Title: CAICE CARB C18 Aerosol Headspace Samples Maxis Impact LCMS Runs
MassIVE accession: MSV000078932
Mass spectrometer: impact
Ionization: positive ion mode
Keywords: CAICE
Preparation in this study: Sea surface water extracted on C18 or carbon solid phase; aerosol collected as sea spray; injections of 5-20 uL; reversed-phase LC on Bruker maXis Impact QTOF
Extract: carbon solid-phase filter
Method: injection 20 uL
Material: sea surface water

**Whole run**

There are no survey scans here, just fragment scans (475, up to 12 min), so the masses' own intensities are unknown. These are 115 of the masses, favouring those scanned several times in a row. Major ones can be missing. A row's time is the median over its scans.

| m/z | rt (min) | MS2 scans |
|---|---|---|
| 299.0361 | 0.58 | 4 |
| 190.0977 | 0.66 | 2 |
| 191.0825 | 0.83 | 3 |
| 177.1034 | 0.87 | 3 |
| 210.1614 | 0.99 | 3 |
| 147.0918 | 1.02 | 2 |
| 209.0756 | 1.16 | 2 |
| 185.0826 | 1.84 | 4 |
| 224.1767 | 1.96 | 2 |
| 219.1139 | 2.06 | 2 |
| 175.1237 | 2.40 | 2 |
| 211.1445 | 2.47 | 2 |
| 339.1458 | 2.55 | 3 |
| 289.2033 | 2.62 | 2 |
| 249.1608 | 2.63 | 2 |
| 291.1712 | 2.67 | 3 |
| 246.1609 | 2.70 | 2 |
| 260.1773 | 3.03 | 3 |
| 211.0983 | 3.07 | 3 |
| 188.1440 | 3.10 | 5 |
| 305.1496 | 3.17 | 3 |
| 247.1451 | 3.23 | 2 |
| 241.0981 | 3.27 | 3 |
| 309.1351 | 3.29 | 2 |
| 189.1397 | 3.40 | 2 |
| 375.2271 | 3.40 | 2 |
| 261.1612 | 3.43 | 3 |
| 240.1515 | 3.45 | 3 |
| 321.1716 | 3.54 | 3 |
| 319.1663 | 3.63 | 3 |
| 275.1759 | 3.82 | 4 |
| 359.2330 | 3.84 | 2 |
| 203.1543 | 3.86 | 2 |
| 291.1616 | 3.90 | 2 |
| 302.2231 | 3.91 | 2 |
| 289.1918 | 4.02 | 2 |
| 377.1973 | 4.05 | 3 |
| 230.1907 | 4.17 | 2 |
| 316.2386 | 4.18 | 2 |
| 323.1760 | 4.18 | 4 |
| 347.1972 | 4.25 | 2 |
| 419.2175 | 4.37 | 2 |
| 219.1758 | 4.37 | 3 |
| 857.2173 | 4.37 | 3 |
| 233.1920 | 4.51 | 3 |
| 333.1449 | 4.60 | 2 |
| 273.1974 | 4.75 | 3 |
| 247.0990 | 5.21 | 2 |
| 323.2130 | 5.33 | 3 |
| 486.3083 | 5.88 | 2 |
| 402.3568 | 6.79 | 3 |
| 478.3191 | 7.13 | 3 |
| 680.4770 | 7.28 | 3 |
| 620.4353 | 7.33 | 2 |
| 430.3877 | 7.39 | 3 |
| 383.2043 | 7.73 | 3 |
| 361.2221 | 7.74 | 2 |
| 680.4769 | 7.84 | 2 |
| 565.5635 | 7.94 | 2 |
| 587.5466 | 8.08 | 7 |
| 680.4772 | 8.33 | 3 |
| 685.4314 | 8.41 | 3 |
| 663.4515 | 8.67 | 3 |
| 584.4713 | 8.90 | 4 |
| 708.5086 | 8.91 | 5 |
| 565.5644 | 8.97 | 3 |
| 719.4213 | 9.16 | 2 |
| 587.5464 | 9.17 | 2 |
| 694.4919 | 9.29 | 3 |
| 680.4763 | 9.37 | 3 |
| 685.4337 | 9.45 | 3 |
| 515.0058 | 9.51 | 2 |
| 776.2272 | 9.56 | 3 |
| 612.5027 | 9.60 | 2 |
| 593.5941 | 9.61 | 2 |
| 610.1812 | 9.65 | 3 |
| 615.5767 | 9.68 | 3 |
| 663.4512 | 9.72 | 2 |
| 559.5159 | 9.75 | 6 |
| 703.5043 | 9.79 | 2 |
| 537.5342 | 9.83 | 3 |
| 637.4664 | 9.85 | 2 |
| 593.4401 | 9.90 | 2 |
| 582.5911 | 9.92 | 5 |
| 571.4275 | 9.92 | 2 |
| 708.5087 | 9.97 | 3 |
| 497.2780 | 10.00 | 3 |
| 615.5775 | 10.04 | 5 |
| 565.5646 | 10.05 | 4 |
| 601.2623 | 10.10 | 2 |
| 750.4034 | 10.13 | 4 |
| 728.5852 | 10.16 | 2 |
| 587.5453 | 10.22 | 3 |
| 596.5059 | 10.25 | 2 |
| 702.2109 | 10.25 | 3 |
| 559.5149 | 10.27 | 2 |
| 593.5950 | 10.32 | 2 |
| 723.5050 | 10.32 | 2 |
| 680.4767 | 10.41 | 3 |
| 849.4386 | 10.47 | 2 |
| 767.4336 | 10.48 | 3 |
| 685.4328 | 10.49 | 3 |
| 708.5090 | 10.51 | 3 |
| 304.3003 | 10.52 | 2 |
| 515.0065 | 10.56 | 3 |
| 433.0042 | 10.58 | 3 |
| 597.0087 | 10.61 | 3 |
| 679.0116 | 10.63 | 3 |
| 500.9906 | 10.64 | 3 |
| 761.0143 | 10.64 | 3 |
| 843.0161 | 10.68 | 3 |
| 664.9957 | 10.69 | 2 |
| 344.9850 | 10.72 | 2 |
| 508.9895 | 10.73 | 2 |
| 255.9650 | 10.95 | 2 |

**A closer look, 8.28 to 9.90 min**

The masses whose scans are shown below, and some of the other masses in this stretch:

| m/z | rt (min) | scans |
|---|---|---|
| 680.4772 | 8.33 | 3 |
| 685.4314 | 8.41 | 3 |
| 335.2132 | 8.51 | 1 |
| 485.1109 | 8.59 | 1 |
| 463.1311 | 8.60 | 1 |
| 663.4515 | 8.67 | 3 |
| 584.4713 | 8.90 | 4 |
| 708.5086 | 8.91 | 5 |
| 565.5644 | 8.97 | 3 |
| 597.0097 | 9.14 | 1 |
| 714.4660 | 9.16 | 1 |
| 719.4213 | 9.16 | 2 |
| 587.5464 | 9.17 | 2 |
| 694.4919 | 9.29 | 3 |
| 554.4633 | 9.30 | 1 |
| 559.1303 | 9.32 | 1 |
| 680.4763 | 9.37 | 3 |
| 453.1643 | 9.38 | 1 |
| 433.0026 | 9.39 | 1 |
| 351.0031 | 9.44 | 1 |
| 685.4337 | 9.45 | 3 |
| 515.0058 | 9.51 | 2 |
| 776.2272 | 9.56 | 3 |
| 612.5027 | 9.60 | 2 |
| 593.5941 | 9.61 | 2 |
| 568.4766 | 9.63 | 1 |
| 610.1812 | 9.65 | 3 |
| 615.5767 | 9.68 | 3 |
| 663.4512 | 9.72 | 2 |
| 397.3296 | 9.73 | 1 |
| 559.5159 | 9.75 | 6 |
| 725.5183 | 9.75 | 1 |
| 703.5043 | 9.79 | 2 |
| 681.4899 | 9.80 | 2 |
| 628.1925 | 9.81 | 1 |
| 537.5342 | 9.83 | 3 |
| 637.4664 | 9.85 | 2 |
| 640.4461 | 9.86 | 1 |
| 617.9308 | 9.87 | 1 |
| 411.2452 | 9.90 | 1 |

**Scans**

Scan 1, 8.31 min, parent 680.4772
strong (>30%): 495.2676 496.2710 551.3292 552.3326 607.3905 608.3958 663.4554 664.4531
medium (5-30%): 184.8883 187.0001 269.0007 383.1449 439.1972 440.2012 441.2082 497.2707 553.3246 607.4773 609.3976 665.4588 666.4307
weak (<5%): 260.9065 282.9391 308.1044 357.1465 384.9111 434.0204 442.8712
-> Tentative composition C42H67NO4P+. Confidence 0.86. Likely class: Organic phosphoric acids and derivatives.
Peak formulas, by exact mass: 383.1449 = C22H24O4P+; 495.2676 = C30H40O4P+; 551.3292 = C34H48O4P+; 607.3905 = C38H56O4P+; 663.4554 = C42H64O4P+; 664.4531 = C41H63NO4P+

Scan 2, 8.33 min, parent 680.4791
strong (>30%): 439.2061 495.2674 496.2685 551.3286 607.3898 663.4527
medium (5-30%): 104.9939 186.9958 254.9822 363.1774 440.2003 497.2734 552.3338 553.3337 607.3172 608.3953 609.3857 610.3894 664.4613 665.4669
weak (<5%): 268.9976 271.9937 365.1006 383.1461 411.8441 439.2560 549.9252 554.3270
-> Likely Tris(2,4-di-tert-butylphenyl)phosphate, CC(C)(C)c1ccc(OP(=O)(Oc2ccc(C(C)(C)C)cc2C(C)(C)C)Oc2ccc(C(C)(C)C)cc2C(C)(C)C)c(C(C)(C)C)c1 or a close isomer (C42H63O4P, [M+NH4]+). Confidence 0.82. Likely class: Organic phosphoric acids and derivatives.
Structure candidates for C42H63O4P [M+NH4]+, most likely first: Tris(2,4-di-tert-butylphenyl)phosphate, CC(C)(C)c1ccc(OP(=O)(Oc2ccc(C(C)(C)C)cc2C(C)(C)C)Oc2ccc(C(C)(C)C)cc2C(C)(C)C)c(C(C)(C)C)c1 (41%); not listed (59%)
Peak formulas, by exact mass: 363.1774 = C27H23O+; 439.2061 = C26H32O4P+; 440.2003 = C25H31NO4P+; 495.2674 = C30H40O4P+; 551.3286 = C34H48O4P+; 607.3898 = C38H56O4P+; 663.4527 = C42H64O4P+

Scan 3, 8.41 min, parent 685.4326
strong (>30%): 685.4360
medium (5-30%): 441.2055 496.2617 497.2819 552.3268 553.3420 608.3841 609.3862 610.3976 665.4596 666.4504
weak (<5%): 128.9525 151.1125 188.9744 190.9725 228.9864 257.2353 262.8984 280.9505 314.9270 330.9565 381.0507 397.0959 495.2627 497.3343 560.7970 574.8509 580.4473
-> Comes out with scan 2, and together they fit one molecule, C42H63O4P, as [M+NH4]+ there and [M+Na]+ here. That would make the ion C42H63NaO4P+.

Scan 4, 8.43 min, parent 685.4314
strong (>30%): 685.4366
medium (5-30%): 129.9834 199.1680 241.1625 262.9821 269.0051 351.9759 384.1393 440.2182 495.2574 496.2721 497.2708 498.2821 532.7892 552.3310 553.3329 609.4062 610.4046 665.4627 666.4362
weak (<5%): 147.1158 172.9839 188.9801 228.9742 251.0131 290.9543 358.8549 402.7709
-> Elutes with scan 2, and the two masses fit one molecule, C42H63O4P, as [M+NH4]+ there and [M+Na]+ here. So this ion is probably C42H63NaO4P+.

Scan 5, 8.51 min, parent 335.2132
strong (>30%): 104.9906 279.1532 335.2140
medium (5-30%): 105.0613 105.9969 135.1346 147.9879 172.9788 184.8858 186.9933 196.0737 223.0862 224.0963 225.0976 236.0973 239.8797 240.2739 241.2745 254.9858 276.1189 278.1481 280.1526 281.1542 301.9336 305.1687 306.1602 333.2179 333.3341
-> Tentative composition C22H27N2O+. This scan alone may not settle the call. Some main peaks are unassigned, so the spectrum may be mixed.

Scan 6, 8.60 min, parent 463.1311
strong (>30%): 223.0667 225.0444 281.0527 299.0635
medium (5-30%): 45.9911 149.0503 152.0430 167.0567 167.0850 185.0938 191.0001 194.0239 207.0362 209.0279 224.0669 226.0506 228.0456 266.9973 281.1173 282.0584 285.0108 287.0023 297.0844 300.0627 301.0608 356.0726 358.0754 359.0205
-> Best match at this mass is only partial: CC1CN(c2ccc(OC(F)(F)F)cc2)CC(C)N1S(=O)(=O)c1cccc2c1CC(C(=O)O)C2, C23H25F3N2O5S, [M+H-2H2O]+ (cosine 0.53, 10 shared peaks).

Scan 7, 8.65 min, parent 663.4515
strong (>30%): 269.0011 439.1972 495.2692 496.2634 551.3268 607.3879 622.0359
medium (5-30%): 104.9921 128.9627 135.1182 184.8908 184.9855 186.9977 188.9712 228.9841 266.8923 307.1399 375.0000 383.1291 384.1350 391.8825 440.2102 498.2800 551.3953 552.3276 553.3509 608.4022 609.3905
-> Likely formula C42H63O4P ([M+H]+, ion C42H64O4P+). Some main peaks are unassigned, so the spectrum may be mixed.

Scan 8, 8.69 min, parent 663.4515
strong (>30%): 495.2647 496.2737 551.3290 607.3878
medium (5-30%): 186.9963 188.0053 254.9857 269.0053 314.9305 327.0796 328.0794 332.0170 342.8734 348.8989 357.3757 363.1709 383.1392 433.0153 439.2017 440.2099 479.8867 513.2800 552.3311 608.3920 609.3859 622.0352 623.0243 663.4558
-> Likely formula C42H63O4P ([M+H]+, ion C42H64O4P+). Confidence 0.82. Likely class: Organic phosphoric acids and derivatives.
Structure candidates for C42H63O4P [M+H]+, most likely first: Tris(2,4-di-tert-butylphenyl)phosphate, CC(C)(C)c1ccc(OP(=O)(Oc2ccc(C(C)(C)C)cc2C(C)(C)C)Oc2ccc(C(C)(C)C)cc2C(C)(C)C)c(C(C)(C)C)c1 (41%); tris(2,6-ditert-butylphenyl) phosphate, CC(C)(C)c1cccc(C(C)(C)C)c1OP(=O)(Oc1c(C(C)(C)C)cccc1C(C)(C)C)Oc1c(C(C)(C)C)cccc1C(C)(C)C (6%); tris(2,5-ditert-butylphenyl) phosphate, CC(C)(C)c1ccc(C(C)(C)C)c(OP(=O)(Oc2cc(C(C)(C)C)ccc2C(C)(C)C)Oc2cc(C(C)(C)C)ccc2C(C)(C)C)c1 (5%); tris(2,3-ditert-butylphenyl) phosphate, CC(C)(C)c1cccc(OP(=O)(Oc2cccc(C(C)(C)C)c2C(C)(C)C)Oc2cccc(C(C)(C)C)c2C(C)(C)C)c1C(C)(C)C (5%); CC(C)(C)c1cc(OP(=O)(Oc2ccc(C(C)(C)C)cc2C(C)(C)C)Oc2ccc(C(C)(C)C)cc2C(C)(C)C)cc(C(C)(C)C)c1 (4%); not listed (39%)
Peak formulas, by exact mass: 383.1392 = C22H24O4P+; 439.2017 = C26H32O4P+; 495.2647 = C30H40O4P+; 551.3290 = C34H48O4P+; 607.3878 = C38H56O4P+; 663.4558 = C42H64O4P+ precursor

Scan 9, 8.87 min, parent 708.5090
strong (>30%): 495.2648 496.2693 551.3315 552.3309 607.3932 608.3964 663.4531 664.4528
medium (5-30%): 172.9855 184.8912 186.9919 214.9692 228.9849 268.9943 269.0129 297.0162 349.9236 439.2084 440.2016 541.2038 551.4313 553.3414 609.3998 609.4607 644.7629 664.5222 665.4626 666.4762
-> Precursor loses C2H7N to 663.4531. Ranked ion formulas (unconfirmed): C37H75NO9P+, score 0.09.

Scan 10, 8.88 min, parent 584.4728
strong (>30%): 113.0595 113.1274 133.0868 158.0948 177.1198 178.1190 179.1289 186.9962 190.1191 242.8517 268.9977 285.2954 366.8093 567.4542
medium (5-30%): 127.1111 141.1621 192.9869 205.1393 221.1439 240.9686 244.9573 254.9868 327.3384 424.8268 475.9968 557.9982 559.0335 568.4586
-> Tentative composition C30H66NO9+. This scan alone may not settle the call.

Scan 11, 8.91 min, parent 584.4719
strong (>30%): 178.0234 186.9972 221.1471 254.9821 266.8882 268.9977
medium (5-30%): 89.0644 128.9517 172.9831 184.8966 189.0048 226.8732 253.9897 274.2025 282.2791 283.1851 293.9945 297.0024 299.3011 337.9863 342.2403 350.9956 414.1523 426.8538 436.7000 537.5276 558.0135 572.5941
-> Tentative composition C30H66NO9+. This scan alone may not settle the call. Some main peaks are unassigned, so the spectrum may be mixed.

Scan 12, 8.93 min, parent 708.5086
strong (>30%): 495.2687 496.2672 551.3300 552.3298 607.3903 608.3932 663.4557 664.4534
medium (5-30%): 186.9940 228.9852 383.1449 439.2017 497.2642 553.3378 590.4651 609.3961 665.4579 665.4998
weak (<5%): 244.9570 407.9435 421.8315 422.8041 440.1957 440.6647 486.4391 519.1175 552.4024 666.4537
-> Precursor loses C2H7N to 663.4557. Ranked ion formulas (unconfirmed): C37H75NO9P+, score 0.09.

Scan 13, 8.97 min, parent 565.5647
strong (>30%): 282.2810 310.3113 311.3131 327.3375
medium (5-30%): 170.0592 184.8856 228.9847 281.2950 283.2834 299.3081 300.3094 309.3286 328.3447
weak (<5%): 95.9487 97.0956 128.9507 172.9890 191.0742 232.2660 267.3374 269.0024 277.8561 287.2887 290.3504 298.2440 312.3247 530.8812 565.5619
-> Likely formula C36H72N2O2 ([M+H]+, ion C36H73N2O2+). Confidence 0.95.
Structure candidates for C36H72N2O2 [M+H]+, most likely first: N-[2-(hexadecanoylamino)ethyl]octadecanamide, CCCCCCCCCCCCCCCCCC(=O)NCCNC(=O)CCCCCCCCCCCCCCC (58%); not listed (42%)
Peak formulas, by exact mass: 281.2950 = C18H37N2+; 282.2810 = C18H36NO+; 299.3081 = C18H39N2O+; 309.3286 = C20H41N2+; 310.3113 = C20H40NO+; 312.3247 = C20H42NO+; 327.3375 = C20H43N2O+

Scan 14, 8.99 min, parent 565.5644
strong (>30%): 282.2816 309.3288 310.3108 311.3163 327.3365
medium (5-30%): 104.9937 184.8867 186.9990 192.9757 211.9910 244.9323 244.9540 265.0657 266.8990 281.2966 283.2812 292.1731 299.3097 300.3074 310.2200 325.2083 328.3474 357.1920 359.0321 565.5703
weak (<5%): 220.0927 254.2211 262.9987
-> Likely formula C36H72N2O2 ([M+H]+, ion C36H73N2O2+). Confidence 0.95.
Structure candidates for C36H72N2O2 [M+H]+, most likely first: N-[2-(hexadecanoylamino)ethyl]octadecanamide, CCCCCCCCCCCCCCCCCC(=O)NCCNC(=O)CCCCCCCCCCCCCCC (58%); not listed (42%)
Peak formulas, by exact mass: 281.2966 = C18H37N2+; 282.2816 = C18H36NO+; 309.3288 = C20H41N2+; 310.3108 = C20H40NO+; 327.3365 = C20H43N2O+; 565.5703 = C36H73N2O2+ precursor

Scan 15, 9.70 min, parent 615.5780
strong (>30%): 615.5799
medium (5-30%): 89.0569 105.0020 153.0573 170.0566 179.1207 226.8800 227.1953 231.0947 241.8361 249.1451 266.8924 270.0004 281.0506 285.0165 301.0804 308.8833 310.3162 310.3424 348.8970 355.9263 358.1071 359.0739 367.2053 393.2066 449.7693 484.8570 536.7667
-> Tentative composition C38H76N2NaO2+. Another ion of the same compound would help confirm this.

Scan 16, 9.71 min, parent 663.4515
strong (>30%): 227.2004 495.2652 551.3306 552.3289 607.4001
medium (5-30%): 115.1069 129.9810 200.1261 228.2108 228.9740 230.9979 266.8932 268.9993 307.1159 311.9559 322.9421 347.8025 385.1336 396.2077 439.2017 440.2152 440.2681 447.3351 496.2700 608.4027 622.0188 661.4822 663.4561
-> Likely formula C42H63O4P ([M+H]+, ion C42H64O4P+).

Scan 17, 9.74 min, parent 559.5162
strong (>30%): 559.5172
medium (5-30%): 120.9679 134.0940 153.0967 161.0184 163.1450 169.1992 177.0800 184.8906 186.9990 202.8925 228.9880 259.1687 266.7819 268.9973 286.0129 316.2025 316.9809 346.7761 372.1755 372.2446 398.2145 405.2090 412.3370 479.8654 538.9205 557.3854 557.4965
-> Ion formula C34H68N2NaO2+; adduct and structure open. Another ion of the same compound would help confirm this.

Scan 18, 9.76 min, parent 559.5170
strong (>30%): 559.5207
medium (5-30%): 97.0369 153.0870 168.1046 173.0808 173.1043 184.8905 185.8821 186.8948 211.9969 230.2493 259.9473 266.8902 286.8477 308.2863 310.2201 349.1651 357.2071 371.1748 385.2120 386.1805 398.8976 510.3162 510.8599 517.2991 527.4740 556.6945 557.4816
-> Ion formula C34H68N2NaO2+; adduct and structure open. Another ion of the same compound would help confirm this.

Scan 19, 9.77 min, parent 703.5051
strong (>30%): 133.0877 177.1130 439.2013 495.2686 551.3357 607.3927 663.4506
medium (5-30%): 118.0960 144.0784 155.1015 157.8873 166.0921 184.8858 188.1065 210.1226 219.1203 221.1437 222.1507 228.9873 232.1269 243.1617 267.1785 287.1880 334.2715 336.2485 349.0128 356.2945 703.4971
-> By mass alone: 118.0960 C4H12N3O+.

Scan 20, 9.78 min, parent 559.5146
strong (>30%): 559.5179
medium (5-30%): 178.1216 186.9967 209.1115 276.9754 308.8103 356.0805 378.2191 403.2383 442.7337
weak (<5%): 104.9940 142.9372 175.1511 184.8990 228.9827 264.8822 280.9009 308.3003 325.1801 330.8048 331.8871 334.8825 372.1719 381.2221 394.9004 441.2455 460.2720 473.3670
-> Ion formula C34H68N2NaO2+; adduct and structure open. Another ion of the same compound would help confirm this.

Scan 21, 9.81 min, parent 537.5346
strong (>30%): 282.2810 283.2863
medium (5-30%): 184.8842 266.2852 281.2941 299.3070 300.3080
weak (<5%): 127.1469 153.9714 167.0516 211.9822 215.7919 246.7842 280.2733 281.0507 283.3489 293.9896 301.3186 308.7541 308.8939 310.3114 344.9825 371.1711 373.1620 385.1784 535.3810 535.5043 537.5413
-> [M+H]+ of C34H68N2O2; a weak lead is N-[2-(hexadecanoylamino)ethyl]hexadecanamide, CCCCCCCCCCCCCCCC(=O)NCCNC(=O)CCCCCCCCCCCCCCC or something close to it. Confidence 0.63.
Peak formulas, by exact mass: 266.2852 = C18H36N+; 281.2941 = C18H37N2+; 282.2810 = C18H36NO+; 299.3070 = C18H39N2O+; 310.3114 = C20H40NO+; 537.5413 = C34H69N2O2+ precursor

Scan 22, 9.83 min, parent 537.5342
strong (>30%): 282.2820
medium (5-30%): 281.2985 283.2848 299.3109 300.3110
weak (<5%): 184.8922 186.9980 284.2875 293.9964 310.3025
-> [M+H]+ of C34H68N2O2; a weak lead is N-[2-(hexadecanoylamino)ethyl]hexadecanamide, CCCCCCCCCCCCCCCC(=O)NCCNC(=O)CCCCCCCCCCCCCCC or something close to it. Confidence 0.65.
Peak formulas, by exact mass: 282.2820 = C18H36NO+

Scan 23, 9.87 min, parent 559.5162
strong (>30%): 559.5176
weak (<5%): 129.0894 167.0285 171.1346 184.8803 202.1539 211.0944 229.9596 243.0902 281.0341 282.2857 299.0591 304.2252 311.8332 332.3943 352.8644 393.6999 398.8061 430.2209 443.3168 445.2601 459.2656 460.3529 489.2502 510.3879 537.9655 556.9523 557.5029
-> Appears at about the same time as scan 21, and together they fit one molecule, C34H68N2O2, as [M+H]+ there and [M+Na]+ here. So this ion is probably C34H68N2NaO2+.

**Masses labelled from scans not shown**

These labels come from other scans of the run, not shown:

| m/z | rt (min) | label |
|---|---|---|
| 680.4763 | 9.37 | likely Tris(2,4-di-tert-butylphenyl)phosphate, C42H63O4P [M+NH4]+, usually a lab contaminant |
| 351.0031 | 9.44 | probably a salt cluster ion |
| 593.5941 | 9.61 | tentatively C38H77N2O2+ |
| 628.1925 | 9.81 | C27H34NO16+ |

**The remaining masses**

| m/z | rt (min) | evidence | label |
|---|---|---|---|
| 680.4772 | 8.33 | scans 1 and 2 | likely Tris(2,4-di-tert-butylphenyl)phosphate or an isomer, C42H63O4P [M+NH4]+, usually a lab contaminant |
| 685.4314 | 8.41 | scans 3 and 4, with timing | probably [M+Na]+ of the molecule that gives 680.4772 (likely Tris(2,4-di-tert-butylphenyl)phosphate or an isomer), usually a lab contaminant |
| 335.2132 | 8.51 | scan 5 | tentatively C22H27N2O+ (the spectrum may be mixed) |
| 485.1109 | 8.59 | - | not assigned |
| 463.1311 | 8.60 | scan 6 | not assigned |
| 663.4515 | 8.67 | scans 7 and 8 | probably C42H63O4P [M+H]+ (the spectrum may be mixed) |
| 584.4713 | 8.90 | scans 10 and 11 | tentatively C30H66NO9+ |
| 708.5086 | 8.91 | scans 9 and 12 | not assigned |
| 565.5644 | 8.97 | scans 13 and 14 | probably C36H72N2O2 [M+H]+ |
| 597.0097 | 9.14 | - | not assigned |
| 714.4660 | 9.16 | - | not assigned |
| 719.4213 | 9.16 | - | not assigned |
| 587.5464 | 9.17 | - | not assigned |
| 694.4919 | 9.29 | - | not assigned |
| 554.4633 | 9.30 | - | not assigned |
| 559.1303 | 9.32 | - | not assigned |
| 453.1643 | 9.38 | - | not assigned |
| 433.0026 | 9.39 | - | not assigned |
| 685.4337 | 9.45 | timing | probably [M+Na]+ of the molecule that gives 680.4763 (likely Tris(2,4-di-tert-butylphenyl)phosphate), usually a lab contaminant |
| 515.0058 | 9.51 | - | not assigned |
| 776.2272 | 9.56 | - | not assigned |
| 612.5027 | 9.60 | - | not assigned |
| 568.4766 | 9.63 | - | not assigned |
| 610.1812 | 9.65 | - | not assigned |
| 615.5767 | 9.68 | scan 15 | tentatively C38H76N2NaO2+ |
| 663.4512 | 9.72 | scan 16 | probably C42H63O4P [M+H]+ |
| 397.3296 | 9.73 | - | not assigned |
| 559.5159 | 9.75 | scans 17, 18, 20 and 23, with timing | probably [M+Na]+ of the molecule that gives 537.5342 (tentatively N-[2-(hexadecanoylamino)ethyl]hexadecanamide or an isomer), usually a lab contaminant |
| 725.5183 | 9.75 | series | likely a PEG-type polymer or detergent, in a series with steps of C2H4O |
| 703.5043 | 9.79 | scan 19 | not assigned |
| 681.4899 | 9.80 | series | likely a PEG-type polymer or detergent, in a series with steps of C2H4O |
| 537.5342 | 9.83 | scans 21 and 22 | tentatively N-[2-(hexadecanoylamino)ethyl]hexadecanamide or an isomer, C34H68N2O2 [M+H]+, usually a lab contaminant |
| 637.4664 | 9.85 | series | likely a PEG-type polymer or detergent, in a series with steps of C2H4O |
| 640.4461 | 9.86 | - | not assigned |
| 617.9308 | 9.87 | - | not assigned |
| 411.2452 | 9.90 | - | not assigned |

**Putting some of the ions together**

- At 8.33 min, 2 masses probably come from one molecule, likely Tris(2,4-di-tert-butylphenyl)phosphate or an isomer (C42H63O4P), usually a lab contaminant: 680.4772 [M+NH4]+ and 685.4314 [M+Na]+.
- At 9.37 min, 2 masses probably come from one molecule, likely Tris(2,4-di-tert-butylphenyl)phosphate (C42H63O4P), usually a lab contaminant: 680.4763 [M+NH4]+ and 685.4337 [M+Na]+.
- At 9.83 min, 2 masses probably come from one molecule, tentatively N-[2-(hexadecanoylamino)ethyl]hexadecanamide or an isomer (C34H68N2O2), usually a lab contaminant: 537.5342 [M+H]+ and 559.5159 [M+Na]+.